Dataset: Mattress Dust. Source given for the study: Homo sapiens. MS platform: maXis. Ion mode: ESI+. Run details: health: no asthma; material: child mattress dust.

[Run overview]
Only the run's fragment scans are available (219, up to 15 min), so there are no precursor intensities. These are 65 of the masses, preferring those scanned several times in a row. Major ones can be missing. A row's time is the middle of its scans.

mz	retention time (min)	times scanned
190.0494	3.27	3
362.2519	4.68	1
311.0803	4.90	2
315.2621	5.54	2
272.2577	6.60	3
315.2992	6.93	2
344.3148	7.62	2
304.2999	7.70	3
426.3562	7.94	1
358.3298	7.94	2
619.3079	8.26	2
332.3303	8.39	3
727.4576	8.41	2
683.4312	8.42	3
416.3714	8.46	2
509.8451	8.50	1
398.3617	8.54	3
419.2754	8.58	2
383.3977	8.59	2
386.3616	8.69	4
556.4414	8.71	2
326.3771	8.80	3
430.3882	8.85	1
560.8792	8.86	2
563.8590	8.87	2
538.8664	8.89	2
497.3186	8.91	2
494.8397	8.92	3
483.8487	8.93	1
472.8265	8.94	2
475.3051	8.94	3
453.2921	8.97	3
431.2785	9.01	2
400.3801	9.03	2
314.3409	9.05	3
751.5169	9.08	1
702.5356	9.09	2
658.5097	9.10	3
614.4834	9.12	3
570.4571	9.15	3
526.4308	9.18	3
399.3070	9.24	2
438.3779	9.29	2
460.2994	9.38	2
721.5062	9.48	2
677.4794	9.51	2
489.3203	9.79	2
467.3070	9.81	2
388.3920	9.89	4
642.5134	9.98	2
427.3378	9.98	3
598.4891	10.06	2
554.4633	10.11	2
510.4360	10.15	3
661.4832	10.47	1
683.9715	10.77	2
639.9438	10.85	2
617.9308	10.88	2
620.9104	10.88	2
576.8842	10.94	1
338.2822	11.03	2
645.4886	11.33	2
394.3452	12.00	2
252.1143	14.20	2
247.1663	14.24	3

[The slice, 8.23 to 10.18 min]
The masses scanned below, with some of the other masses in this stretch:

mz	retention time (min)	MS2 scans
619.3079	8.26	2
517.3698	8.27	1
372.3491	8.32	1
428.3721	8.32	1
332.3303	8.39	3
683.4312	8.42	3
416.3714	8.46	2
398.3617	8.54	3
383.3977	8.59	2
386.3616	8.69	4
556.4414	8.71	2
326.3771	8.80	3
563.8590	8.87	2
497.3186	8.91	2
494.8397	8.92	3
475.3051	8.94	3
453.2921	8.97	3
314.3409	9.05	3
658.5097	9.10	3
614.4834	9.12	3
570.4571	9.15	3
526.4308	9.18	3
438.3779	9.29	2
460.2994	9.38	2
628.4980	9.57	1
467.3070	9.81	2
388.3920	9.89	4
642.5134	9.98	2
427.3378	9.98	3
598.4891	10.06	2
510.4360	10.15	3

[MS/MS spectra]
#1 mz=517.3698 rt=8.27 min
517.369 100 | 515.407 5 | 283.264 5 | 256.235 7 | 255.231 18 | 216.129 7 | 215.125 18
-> Ion formula probably C26H54NaO8+. This ion alone may not settle the call.
Peak formulas, by exact mass:
- 255.231 = C16H31O2+
- 283.264 = C18H35O2+
- 517.369 = C26H54NaO8+ (precursor)

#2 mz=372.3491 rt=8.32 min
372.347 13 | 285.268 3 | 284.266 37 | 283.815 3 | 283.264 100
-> [M]+ of C22H46NO3; a weak lead is 2-hexadecanoyloxyethyl-(2-hydroxyethyl)-dimethylazanium, CCCCCCCCCCCCCCCC(=O)OCC[N+](C)(C)CCO or something close to it. Class: Organonitrogen compounds.
Peak formulas, by exact mass:
- 283.264 = C18H35O2+ loss of C4H11NO
- 372.347 = C22H46NO3+ (precursor)

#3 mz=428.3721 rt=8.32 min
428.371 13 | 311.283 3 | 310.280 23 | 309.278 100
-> [M]+ of C25H50NO4; a weak lead is CCCCCCCCC=CCCCCCCCC(=O)OCC[N+](C)(CCO)CCO or something close to it.
Peak formulas, by exact mass:
- 309.278 = C20H37O2+ loss of C5H13NO2
- 428.371 = C25H50NO4+ (precursor)

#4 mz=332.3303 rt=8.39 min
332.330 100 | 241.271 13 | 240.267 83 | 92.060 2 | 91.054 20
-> [M]+ of C23H42N; a weak lead is dodecyl-[(4-ethylphenyl)methyl]-dimethylazanium, CCCCCCCCCCCC[N+](C)(C)Cc1ccc(CC)cc1 or something close to it. This scan alone may not settle the call.
Peak formulas, by exact mass:
- 91.054 = C7H7+
- 240.267 = C16H34N+ loss of C7H8
- 332.330 = C23H42N+ (precursor)

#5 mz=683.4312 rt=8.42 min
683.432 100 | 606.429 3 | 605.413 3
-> Ion formula probably C37H63O11+. This scan alone may not settle the call.

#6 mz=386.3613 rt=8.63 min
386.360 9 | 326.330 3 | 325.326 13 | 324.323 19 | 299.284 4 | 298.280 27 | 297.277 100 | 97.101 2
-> Ion formula C23H48NO3+; adduct and structure open. Class: Fatty Acyls.
Peak formulas, by exact mass:
- 297.277 = C19H37O2+ loss of C4H11NO
- 324.323 = C21H42NO+ loss of C2H6O2
- 386.360 = C23H48NO3+ (precursor)

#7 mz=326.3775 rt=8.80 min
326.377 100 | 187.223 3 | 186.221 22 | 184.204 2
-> Didecyl-dimethylammonium, CCCCCCCCCC[N+](C)(C)CCCCCCCCCC or a close isomer (C22H48N, [M]+).
Peak formulas, by exact mass:
- 184.204 = C12H26N+ loss of C10H22
- 186.221 = C12H28N+ loss of C10H20
- 326.377 = C22H48N+ (precursor)

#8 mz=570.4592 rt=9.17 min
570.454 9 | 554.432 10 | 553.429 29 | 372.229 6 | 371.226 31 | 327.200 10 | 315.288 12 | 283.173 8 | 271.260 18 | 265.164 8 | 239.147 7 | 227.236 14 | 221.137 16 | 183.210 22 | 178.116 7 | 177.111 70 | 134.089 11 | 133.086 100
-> Likely formula C29H60O9 ([M+NH4]+, ion C29H64NO9+).
Peak formulas, by exact mass:
- 183.210 = C13H27+
- 221.137 = C10H21O5+
- 227.236 = C15H31O+
- 239.147 = C10H23O6+
- 265.164 = C12H25O6+
- 271.260 = C17H35O2+
- 283.173 = C12H27O7+
- 327.200 = C14H31O8+
- 371.226 = C16H35O9+ loss of C13H29N
- 553.429 = C29H61O9+ loss of NH3
- 570.454 = C29H64NO9+ (precursor)
Chance of each structure for C29H60O9 [M+NH4]+:
- 0.33 CCCCCCCCCCCCCOCCOCCOCCOCCOCCOCCOCCOCCO
- 0.07 CC(C)CCCCCCCCCCOCCOCCOCCOCCOCCOCCOCCOCCO
- 0.60 other

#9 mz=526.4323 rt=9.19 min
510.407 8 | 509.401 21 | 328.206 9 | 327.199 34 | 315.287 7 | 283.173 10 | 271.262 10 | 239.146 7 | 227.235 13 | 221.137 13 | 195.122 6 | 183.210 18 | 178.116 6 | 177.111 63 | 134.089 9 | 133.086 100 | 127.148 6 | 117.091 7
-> Likely formula C27H56O8 ([M+NH4]+, ion C27H60NO8+). Class: Organooxygen compounds.
Peak formulas, by exact mass:
- 117.091 = C6H13O2+
- 127.148 = C9H19+
- 183.210 = C13H27+
- 195.122 = C8H19O5+
- 227.235 = C15H31O+
- 239.146 = C10H23O6+
- 271.262 = C17H35O2+
- 283.173 = C12H27O7+
- 327.199 = C14H31O8+ loss of C13H29N
- 509.401 = C27H57O8+ loss of NH3
Chance of each structure for C27H56O8 [M+NH4]+:
- 0.23 CCCCCCCCCCCCCOCCOCCOCCOCCOCCOCCOCCO
- 0.15 CC(C)CCCCCCCCCCOCCOCCOCCOCCOCCOCCOCCO
- 0.62 other

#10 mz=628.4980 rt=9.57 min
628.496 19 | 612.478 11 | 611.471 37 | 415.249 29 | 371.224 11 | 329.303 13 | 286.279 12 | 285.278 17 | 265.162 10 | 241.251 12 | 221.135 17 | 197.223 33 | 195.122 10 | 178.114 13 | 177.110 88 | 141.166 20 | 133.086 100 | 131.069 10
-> Likely formula C32H66O10 ([M+NH4]+, ion C32H70NO10+).
Peak formulas, by exact mass:
- 131.069 = C6H11O3+
- 195.122 = C8H19O5+
- 241.251 = C16H33O+
- 265.162 = C12H25O6+
- 285.278 = C18H37O2+
- 329.303 = C20H41O3+
- 371.224 = C16H35O9+
- 415.249 = C18H39O10+
- 611.471 = C32H67O10+ loss of NH3
- 628.496 = C32H70NO10+ (precursor)
Chance of each structure for C32H66O10 [M+NH4]+:
- 0.49 CCCCCCCCCCCCCCOCCOCCOCCOCCOCCOCCOCCOCCOCCO
- 0.51 other

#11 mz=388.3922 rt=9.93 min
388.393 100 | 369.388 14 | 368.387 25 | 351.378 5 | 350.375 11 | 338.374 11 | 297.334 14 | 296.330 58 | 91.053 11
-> N-Benzyldimethylstearyl ammonium, CCCCCCCCCCCCCCCCCC[N+](C)(C)Cc1ccccc1 or a close isomer (C27H50N, [M]+). Class: Benzene and substituted derivatives.
Peak formulas, by exact mass:
- 91.053 = C7H7+
- 296.330 = C20H42N+ loss of C7H8
- 350.375 = C24H48N+ loss of C3H2
- 388.393 = C27H50N+ (precursor)

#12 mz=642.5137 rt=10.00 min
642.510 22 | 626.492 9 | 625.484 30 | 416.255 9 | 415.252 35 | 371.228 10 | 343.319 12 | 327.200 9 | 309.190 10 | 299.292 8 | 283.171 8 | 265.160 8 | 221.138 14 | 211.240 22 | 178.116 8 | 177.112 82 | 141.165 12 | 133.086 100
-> Likely formula C33H68O10 ([M+NH4]+, ion C33H72NO10+). Class: Organooxygen compounds.
Peak formulas, by exact mass:
- 141.165 = C10H21+
- 211.240 = C15H31+
- 221.138 = C10H21O5+
- 265.160 = C19H21O+
- 283.171 = C19H23O2+
- 299.292 = C19H39O2+
- 309.190 = C14H29O7+
- 327.200 = C14H31O8+
- 343.319 = C21H43O3+
- 371.228 = C16H35O9+
- 415.252 = C18H39O10+
- 625.484 = C33H69O10+ loss of NH3
- 642.510 = C33H72NO10+ (precursor)
Chance of each structure for C33H68O10 [M+NH4]+:
- 0.45 CCCCCCCCCCCCCCCOCCOCCOCCOCCOCCOCCOCCOCCOCCO
- 0.55 other

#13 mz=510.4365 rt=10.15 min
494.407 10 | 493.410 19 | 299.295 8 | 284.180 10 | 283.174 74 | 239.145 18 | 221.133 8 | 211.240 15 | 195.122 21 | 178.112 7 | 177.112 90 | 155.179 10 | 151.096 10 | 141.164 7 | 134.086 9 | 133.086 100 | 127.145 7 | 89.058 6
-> Likely formula C27H56O7 ([M+NH4]+, ion C27H60NO7+). Class: Organooxygen compounds.
Peak formulas, by exact mass:
- 141.164 = C10H21+
- 151.096 = C6H15O4+
- 155.179 = C11H23+
- 195.122 = C8H19O5+
- 211.240 = C15H31+
- 283.174 = C12H27O7+
- 493.410 = C27H57O7+ loss of NH3
- 494.407 = C26H56NO7+ loss of CH4
Chance of each structure for C27H56O7 [M+NH4]+:
- 0.45 CCCCCCCCCCCCCCCOCCOCCOCCOCCOCCOCCO
- 0.55 other

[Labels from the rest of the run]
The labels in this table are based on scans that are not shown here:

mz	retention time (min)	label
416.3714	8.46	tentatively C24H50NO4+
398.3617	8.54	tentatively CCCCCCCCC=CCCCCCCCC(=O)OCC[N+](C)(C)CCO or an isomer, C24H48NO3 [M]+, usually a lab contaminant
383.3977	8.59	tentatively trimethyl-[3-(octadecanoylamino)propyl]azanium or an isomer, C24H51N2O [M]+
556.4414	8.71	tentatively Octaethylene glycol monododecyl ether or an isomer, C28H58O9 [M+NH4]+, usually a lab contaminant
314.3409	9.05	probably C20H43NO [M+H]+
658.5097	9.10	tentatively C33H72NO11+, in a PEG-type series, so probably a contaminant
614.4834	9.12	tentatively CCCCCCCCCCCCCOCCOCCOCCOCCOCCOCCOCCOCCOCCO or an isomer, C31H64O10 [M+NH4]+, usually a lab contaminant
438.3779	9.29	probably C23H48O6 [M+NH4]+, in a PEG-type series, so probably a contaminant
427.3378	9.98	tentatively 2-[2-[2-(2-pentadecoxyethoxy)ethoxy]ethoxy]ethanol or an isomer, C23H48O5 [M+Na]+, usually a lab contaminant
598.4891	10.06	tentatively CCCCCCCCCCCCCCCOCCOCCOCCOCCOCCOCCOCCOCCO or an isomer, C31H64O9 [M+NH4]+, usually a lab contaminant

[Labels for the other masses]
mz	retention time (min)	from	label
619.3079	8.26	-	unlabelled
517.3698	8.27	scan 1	tentatively C26H54NaO8+
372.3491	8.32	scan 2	tentatively 2-hexadecanoyloxyethyl-(2-hydroxyethyl)-dimethylazanium or an isomer, C22H46NO3 [M]+
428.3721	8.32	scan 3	tentatively CCCCCCCCC=CCCCCCCCC(=O)OCC[N+](C)(CCO)CCO or an isomer, C25H50NO4 [M]+, usually a lab contaminant
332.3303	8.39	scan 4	tentatively dodecyl-[(4-ethylphenyl)methyl]-dimethylazanium or an isomer, C23H42N [M]+, usually a lab contaminant
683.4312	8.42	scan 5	tentatively C37H63O11+
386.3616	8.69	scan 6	C23H48NO3+
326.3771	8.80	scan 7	Didecyl-dimethylammonium or an isomer, C22H48N [M]+, usually a lab contaminant
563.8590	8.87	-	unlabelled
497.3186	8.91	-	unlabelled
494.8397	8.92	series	likely an ethoxylated polymer, one of a series with steps of C2H4O
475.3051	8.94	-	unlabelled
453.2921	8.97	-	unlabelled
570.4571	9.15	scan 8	probably C29H60O9 [M+NH4]+, in a PEG-type series, so probably a contaminant
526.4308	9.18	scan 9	probably C27H56O8 [M+NH4]+, in a PEG-type series, so probably a contaminant
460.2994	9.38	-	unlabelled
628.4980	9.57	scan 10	probably C32H66O10 [M+NH4]+
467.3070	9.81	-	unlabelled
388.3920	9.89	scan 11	N-Benzyldimethylstearyl ammonium or an isomer, C27H50N [M]+, usually a lab contaminant
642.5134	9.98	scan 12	probably C33H68O10 [M+NH4]+, in a PEG-type series, so probably a contaminant
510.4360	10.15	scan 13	probably C27H56O7 [M+NH4]+, in a PEG-type series, so probably a contaminant